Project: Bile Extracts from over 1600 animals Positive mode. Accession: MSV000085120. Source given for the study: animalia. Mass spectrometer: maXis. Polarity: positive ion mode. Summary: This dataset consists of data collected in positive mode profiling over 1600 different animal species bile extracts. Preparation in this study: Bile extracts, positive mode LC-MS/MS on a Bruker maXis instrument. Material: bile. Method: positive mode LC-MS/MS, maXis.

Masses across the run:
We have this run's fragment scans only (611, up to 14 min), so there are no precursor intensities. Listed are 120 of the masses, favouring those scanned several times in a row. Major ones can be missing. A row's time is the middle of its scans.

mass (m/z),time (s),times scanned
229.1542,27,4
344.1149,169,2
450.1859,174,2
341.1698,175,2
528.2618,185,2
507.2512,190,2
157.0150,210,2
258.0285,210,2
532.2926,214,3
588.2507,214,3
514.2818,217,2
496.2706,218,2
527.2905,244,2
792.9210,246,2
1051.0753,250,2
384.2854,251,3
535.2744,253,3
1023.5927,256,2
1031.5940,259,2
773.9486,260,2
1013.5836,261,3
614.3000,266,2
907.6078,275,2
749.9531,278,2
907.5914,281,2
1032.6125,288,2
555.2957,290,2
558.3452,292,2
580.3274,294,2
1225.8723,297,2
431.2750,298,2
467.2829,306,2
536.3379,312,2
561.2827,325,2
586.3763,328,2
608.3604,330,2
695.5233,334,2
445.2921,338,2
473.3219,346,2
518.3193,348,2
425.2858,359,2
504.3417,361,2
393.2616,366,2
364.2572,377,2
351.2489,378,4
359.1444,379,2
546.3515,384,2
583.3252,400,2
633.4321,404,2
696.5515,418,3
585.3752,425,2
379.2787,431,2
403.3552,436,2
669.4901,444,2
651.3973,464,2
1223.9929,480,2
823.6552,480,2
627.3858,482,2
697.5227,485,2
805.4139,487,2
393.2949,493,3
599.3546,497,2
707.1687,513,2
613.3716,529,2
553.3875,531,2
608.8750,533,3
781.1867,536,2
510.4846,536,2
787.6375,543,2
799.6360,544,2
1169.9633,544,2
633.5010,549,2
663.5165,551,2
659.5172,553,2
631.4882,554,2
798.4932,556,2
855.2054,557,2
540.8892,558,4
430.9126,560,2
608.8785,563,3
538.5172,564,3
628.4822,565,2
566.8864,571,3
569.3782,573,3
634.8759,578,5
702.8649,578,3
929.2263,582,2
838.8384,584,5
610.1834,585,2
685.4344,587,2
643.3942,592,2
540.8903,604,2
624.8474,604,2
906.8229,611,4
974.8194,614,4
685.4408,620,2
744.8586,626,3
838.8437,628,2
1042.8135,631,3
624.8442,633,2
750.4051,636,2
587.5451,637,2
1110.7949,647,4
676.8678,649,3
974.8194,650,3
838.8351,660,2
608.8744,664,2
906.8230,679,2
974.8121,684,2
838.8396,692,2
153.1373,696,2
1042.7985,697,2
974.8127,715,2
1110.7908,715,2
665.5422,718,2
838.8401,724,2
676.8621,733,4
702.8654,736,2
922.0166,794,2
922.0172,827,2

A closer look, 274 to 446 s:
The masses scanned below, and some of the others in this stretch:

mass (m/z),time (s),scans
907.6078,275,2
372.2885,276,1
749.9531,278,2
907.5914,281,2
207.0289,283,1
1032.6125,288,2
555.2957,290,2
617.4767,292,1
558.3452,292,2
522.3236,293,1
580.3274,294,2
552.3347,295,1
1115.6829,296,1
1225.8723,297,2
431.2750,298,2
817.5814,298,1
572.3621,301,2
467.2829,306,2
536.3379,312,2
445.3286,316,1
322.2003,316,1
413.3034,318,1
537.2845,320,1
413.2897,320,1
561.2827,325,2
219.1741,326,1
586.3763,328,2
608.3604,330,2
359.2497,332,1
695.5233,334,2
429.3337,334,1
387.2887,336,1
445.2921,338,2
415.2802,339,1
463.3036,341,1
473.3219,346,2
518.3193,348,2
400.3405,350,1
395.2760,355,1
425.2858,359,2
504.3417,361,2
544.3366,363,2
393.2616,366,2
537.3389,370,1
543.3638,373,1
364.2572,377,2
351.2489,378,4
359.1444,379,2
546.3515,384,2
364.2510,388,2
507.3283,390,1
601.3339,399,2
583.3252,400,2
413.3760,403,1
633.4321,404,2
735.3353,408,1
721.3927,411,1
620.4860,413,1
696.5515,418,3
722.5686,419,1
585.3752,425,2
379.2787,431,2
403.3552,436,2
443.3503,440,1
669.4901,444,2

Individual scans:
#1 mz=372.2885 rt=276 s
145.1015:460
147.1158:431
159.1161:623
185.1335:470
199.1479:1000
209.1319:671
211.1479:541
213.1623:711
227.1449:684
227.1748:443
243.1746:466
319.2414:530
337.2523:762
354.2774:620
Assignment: Ion formula C24H38NO2+; adduct and structure open. Estimated probability 1.00. Likely class: Steroids and steroid derivatives.
Fragment ions: 145.1015 C11H13+; 147.1158 C11H15+; 159.1161 C12H15+; 185.1335 C14H17+; 199.1479 C15H19+; 211.1479 C16H19+; 213.1623 C16H21+; 243.1746 C17H23O+; 319.2414 C24H31+ (2 H2O + NH3 lost); 337.2523 C24H33O+ (H2O + NH3 lost); 354.2774 C24H36NO+ (H2O lost)

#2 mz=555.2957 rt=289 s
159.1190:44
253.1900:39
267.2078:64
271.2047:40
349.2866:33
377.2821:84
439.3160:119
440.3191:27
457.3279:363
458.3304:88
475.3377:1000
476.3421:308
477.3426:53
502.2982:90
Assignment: Tentatively 5b-Cyprinol sulfate, CC(CCCC(CO)COS(=O)(=O)O)C1CCC2C3C(O)CC4CC(O)CCC4(C)C3CC(O)C12C or a related isomer (C27H48O8S, [M+Na]+). Estimated probability 0.50. Likely class: Steroids and steroid derivatives.
Fragment ions: 159.1190 C9H19S+; 457.3279 C27H46NaO4+ (H2O4S lost); 475.3377 C27H48NaO5+ (SO3 lost)

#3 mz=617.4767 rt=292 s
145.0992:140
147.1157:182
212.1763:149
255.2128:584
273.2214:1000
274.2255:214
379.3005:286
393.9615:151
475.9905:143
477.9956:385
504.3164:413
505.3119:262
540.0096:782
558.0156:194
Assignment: Tentative composition C38H65O6+. Some main peaks are unassigned, so the spectrum may be mixed.

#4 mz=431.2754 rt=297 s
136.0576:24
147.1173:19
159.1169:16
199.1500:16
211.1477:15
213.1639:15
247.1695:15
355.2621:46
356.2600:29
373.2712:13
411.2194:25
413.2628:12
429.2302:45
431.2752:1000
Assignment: Tentative composition C24H40NaO5+.

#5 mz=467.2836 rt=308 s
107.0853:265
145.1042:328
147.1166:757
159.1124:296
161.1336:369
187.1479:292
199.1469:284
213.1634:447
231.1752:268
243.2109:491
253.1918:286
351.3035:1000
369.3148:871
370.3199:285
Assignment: Tentative composition C26H43O5S+. A better scan would help confirm this. Estimated probability 0.75.
Fragment ions: 107.0853 C8H11+; 145.1042 C8H17S+; 147.1166 C11H15+; 187.1479 C14H19+; 199.1469 C15H19+; 213.1634 C16H21+; 243.2109 C18H27+; 369.3148 C26H41O+ (H2O4S lost)

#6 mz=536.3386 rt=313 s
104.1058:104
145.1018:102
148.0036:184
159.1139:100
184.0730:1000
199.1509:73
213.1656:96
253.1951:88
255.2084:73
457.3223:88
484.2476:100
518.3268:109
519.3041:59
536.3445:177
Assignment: Tentative composition C26H51NO8P+. A better scan would help confirm this. Estimated probability 0.83.
Fragment ions: 104.1058 C5H14NO+; 145.1018 C11H13+; 184.0730 C5H15NO4P+; 253.1951 C19H25+; 255.2084 C19H27+; 518.3268 C26H49NO7P+ (H2O lost); 519.3041 C26H48O8P+ (NH3 lost)

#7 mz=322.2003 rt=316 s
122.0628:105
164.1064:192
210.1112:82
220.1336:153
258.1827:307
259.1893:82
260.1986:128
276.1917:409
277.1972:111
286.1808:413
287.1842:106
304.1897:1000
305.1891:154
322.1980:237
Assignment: Ion C18H28NO4+, likely [M+H]+ of C18H27NO4; structure open. Estimated probability 0.94.
Fragment ions: 164.1064 C10H14NO+; 210.1112 C11H16NO3+; 220.1336 C13H18NO2+; 258.1827 C17H24NO+ (CH2O2 + H2O lost); 260.1986 C17H26NO+ (CH2O3 lost); 286.1808 C18H24NO2+ (2 H2O lost); 304.1897 C18H26NO3+ (H2O lost); 322.1980 C18H28NO4+ (precursor)

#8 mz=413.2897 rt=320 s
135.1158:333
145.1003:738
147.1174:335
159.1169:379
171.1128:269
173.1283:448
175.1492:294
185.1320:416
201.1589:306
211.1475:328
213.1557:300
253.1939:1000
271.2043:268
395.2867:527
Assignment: Fragments with one fitting formula: 159.1169 C12H15+, 147.1174 C11H15+. No formula scored well. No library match.

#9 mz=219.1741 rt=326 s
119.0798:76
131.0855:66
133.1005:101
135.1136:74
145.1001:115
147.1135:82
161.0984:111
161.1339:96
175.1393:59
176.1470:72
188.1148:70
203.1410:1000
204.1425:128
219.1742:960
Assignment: Ion formula C15H23O+; adduct and structure open. Estimated probability 0.99.
Fragment ions: 131.0855 C10H11+ (C5H12O lost); 133.1005 C10H13+ (C5H10O lost); 145.1001 C11H13+ (C4H10O lost); 203.1410 C14H19O+ (CH4 lost); 219.1742 C15H23O+ (precursor)

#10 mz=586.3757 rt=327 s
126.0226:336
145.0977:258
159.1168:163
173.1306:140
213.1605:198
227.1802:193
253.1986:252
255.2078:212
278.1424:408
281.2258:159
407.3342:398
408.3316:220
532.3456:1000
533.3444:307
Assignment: Ion C31H56NO7S+, likely [M+H]+ of C31H55NO7S; structure open. Estimated probability 0.78. Likely class: Steroids and steroid derivatives.
Fragment ions: 126.0226 C2H8NO3S+; 159.1168 C12H15+; 173.1306 C13H17+; 253.1986 C16H29S+; 255.2078 C19H27+; 278.1424 C12H24NO4S+; 281.2258 C21H29+; 532.3456 C31H50NO4S+ (3 H2O lost); 533.3444 C28H53O7S+ (C3H3N lost)

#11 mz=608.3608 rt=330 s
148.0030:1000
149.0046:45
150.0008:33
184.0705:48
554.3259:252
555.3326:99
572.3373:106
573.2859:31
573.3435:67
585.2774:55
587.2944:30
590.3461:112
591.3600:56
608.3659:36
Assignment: Comes out with scan 10, and together they fit one molecule, C31H55NO7S, as [M+H]+ there and [M+Na]+ here. So this ion is probably C31H55NNaO7S+.
Fragment ions: 590.3461 C31H53NNaO6S+ (H2O lost)

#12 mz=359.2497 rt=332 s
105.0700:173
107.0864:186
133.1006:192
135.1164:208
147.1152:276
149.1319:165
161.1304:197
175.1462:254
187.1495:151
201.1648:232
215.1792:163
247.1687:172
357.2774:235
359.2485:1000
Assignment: Fragments with one fitting formula: 149.1319 C11H17+, 135.1164 C10H15+, 133.1006 C10H13+, 107.0864 C8H11+, 105.0700 C8H9+. No formula scored well. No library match.

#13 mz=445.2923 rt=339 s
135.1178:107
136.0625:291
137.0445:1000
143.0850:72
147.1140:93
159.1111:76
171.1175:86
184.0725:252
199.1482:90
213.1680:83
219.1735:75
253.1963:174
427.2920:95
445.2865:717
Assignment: Fragments with one fitting formula: 143.0850 C11H11+, 135.1178 C10H15+. No formula scored well. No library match.

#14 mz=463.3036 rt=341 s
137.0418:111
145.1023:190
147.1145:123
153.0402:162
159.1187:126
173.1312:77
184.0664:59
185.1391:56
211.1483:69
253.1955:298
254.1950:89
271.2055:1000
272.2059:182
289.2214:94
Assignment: Ion formula C27H43O6+; adduct and structure open. Estimated probability 0.90. Likely class: Steroids and steroid derivatives.
Fragment ions: 153.0402 C4H9O6+; 173.1312 C13H17+; 211.1483 C16H19+; 253.1955 C19H25+; 271.2055 C19H27O+

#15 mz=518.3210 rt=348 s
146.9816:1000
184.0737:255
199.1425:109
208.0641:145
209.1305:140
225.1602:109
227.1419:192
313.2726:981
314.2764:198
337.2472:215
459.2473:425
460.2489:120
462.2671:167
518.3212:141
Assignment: A weak lead: LPC 16:0, C24H50NO7P, [M+Na]+. Estimated probability 0.59.
Fragment ions: 146.9816 C2H5NaO4P+; 313.2726 C19H37O3+; 459.2473 C21H41NaO7P+ (C3H9N lost); 518.3212 C24H50NNaO7P+ (precursor)

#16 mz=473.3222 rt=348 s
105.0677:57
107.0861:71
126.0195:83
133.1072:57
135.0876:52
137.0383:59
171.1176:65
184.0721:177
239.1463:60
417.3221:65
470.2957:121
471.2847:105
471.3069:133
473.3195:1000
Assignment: Fragments with one fitting formula: 107.0861 C8H11+. No formula scored well. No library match.

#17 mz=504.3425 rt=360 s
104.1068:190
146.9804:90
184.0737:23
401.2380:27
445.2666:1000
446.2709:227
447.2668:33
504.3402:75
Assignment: A weak lead: LPC O-16:0, C24H52NO6P, [M+Na]+. Estimated probability 0.61.
Fragment ions: 104.1068 C5H14NO+; 146.9804 C2H5NaO4P+; 445.2666 C21H43NaO6P+ (C3H9N lost); 504.3402 C24H52NNaO6P+ (precursor)

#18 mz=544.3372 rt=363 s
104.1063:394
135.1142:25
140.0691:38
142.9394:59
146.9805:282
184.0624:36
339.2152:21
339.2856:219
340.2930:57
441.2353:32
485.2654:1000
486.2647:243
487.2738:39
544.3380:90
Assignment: Ion C26H52NNaO7P+, likely [M+Na]+ of C26H52NO7P; structure open. Estimated probability 0.96. Likely class: Glycerophospholipids.
Fragment ions: 104.1063 C5H14NO+; 146.9805 C2H5NaO4P+; 485.2654 C23H43NaO7P+ (C3H9N lost); 544.3380 C26H52NNaO7P+ (precursor)

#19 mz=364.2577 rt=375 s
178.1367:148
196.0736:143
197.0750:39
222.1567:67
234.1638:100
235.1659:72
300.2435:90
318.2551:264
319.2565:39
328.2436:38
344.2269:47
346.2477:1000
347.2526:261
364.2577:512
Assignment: Losses from the precursor: H2O to 346.2477. Ranked ion formulas (unconfirmed): C20H34N3O3+ 0.87. If right, neutral C20H33N3O3, [M+H]+. If C20H34N3O3+: fragments: 346.2477 C20H32N3O2+, 318.2551 C19H32N3O+, 300.2435 C19H30N3+, 196.0736 C13H10NO+. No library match.

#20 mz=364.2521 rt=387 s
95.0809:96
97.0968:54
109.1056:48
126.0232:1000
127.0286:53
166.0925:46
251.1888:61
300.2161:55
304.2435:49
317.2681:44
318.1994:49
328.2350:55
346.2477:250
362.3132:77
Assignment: Ion formula C18H38NO4S+; adduct and structure open.

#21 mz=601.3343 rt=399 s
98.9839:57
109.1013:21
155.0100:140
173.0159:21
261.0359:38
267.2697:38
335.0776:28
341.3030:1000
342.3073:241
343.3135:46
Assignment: Likely the lipid LPI 18:0 (C27H53O12P, [M+H]+). Estimated probability 0.78.
Fragment ions: 98.9839 H4O4P+; 155.0100 C3H8O5P+; 341.3030 C21H41O3+

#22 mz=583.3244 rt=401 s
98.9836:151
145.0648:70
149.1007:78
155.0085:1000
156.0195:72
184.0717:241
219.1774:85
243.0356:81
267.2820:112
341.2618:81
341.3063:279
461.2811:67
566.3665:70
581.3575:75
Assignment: Appears at about the same time as scan 21, and together they fit one molecule, C27H53O12P, as [M+H]+ there and [M+H-H2O]+ here. That would make the ion C27H52O11P+.

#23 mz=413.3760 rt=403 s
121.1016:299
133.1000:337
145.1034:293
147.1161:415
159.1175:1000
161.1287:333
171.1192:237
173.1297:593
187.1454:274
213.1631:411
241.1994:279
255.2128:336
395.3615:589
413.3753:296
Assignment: Fragments with one fitting formula: 159.1175 C12H15+, 121.1016 C9H13+. No formula scored well. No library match.

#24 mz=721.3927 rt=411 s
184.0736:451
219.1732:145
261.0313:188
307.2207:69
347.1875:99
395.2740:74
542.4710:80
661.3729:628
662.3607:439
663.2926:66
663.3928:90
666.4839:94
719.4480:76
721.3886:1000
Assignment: Losses from the precursor: C2H4O2 to 661.3729. No formula scored well. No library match.

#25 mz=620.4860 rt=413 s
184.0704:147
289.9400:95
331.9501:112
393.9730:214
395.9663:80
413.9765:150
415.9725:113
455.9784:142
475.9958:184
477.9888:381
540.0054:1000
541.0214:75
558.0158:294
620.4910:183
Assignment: Tentative composition C33H68N2O6P+. What was isolated is the M+1 isotope of that ion.

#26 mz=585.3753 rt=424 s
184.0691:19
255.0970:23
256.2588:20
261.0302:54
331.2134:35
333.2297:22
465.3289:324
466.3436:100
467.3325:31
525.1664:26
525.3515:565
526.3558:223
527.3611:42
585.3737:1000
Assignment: Ion C33H54NaO7+, likely [M+Na]+ of C33H54O7; structure open. Estimated probability 0.95. Likely class: Steroids and steroid derivatives.
Fragment ions: 331.2134 C17H31O6+; 465.3289 C29H46NaO3+; 525.3515 C31H50NaO5+ (C2H4O2 lost); 585.3737 C33H54NaO7+ (precursor)

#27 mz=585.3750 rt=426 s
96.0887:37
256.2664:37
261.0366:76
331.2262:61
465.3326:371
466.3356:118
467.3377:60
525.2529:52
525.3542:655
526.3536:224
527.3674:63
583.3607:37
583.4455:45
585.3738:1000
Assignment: Ion C33H54NaO7+, likely [M+Na]+ of C33H54O7; structure open. Estimated probability 0.78. Likely class: Steroids and steroid derivatives.
Fragment ions: 525.3542 C31H50NaO5+ (C2H4O2 lost); 585.3738 C33H54NaO7+ (precursor)

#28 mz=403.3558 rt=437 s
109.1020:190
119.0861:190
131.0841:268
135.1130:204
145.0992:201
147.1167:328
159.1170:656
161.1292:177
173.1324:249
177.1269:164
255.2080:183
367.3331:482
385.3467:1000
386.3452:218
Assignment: Ion C27H47O2+, likely [M+H]+ of C27H46O2; structure open. Estimated probability 0.84. Likely class: Steroids and steroid derivatives.
Chance of each structure for C27H46O2 [M+H]+: CC(C)CCCC(C)C1CCC2C3CC4OC45CC(O)CCC5(C)C3CCC12C 0.14; 4beta-hydroxy-cholesterol (LMST01010014), CC(C)CCCC(C)C1CCC2C3CC=C4C(O)C(O)CCC4(C)C3CCC12C 0.11; CC(C)CCCC(C)C1CCC2C3CC(O)C4(C)CC(O)CCC4=C3CCC12C 0.08; 5Alpha-Cholestan-3Beta-Ol-6-One, CC(C)CCCC(C)C1CCC2C3CC(=O)C4CC(O)CCC4(C)C3CCC12C 0.06; CC(C)CCCC(C)C1CCC2C3CC=C4CC(O)CCC4(C)C3C(O)CC12C 0.05; other 0.56
Fragment ions: 109.1020 C8H13+; 119.0861 C9H11+; 131.0841 C10H11+; 147.1167 C11H15+; 159.1170 C12H15+; 173.1324 C13H17+; 177.1269 C12H17O+; 367.3331 C27H43+ (2 H2O lost); 385.3467 C27H45O+ (H2O lost)

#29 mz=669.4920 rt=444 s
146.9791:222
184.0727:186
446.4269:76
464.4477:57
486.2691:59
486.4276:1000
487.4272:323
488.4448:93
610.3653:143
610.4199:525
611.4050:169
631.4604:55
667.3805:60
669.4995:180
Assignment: Likely the lipid SM 30:1;O2 (C35H71N2O6P, [M+Na]+). Estimated probability 0.76.
Fragment ions: 464.4477 C30H58NO2+; 610.4199 C32H62NNaO6P+ (C3H9N lost); 669.4995 C35H71N2NaO6P+ (precursor)

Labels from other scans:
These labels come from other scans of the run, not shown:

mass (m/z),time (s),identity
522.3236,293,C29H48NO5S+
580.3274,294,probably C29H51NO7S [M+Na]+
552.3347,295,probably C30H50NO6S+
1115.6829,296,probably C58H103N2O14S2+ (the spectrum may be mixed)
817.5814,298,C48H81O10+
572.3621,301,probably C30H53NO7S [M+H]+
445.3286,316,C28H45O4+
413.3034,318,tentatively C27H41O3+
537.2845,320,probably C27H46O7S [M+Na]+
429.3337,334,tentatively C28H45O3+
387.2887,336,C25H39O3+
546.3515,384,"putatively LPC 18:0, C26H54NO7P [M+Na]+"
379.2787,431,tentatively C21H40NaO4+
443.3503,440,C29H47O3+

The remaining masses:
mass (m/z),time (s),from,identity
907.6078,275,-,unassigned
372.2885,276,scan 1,C24H38NO2+
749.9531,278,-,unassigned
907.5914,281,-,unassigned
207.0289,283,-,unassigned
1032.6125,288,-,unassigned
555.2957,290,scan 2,"tentatively 5b-Cyprinol sulfate or an isomer, C27H48O8S [M+Na]+"
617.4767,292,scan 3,tentatively C38H65O6+ (the spectrum may be mixed)
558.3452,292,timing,probably [M+H]+ of the molecule that gives 580.3274 (C29H51NO7S)
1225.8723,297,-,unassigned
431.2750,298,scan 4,tentatively C24H40NaO5+
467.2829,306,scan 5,tentatively C26H43O5S+
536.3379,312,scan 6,tentatively C26H51NO8P+
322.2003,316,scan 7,probably C18H27NO4 [M+H]+
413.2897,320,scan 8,unassigned
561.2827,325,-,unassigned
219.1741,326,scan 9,C15H23O+
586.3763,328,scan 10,probably C31H55NO7S [M+H]+
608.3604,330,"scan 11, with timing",probably [M+Na]+ of the molecule that gives 586.3763 (C31H55NO7S)
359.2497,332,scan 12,unassigned
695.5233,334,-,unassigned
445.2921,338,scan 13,unassigned
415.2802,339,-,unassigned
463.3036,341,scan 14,C27H43O6+
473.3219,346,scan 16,unassigned
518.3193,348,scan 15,"tentatively LPC 16:0, C24H50NO7P [M+Na]+"
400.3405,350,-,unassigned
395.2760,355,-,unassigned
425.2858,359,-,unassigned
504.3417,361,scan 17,"tentatively LPC O-16:0, C24H52NO6P [M+Na]+"
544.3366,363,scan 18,probably C26H52NO7P [M+Na]+
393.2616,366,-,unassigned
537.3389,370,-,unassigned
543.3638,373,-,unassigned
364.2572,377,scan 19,unassigned
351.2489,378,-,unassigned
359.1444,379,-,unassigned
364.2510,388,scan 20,probably C18H38NO4S+
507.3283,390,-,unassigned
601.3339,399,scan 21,"likely LPI 18:0, C27H53O12P [M+H]+"
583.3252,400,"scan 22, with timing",probably [M+H-H2O]+ of the molecule that gives 601.3339 (likely LPI 18:0)
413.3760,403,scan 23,unassigned
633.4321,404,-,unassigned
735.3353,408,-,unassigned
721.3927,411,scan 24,unassigned
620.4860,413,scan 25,perhaps an isotope peak of C33H68N2O6P+
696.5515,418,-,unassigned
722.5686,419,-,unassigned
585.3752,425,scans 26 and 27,probably C33H54O7 [M+Na]+
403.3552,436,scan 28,probably C27H46O2 [M+H]+
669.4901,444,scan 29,"likely SM 30:1;O2, C35H71N2O6P [M+Na]+"

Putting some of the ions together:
- At 294 s, 2 masses probably come from one molecule, C29H51NO7S: 580.3274 [M+Na]+ and 558.3452 [M+H]+.
- At 328 s, 2 masses probably come from one molecule, C31H55NO7S: 586.3763 [M+H]+ and 608.3604 [M+Na]+.
- At 399 s, 2 masses probably come from one molecule, likely LPI 18:0 (C27H53O12P): 601.3339 [M+H]+ and 583.3252 [M+H-H2O]+.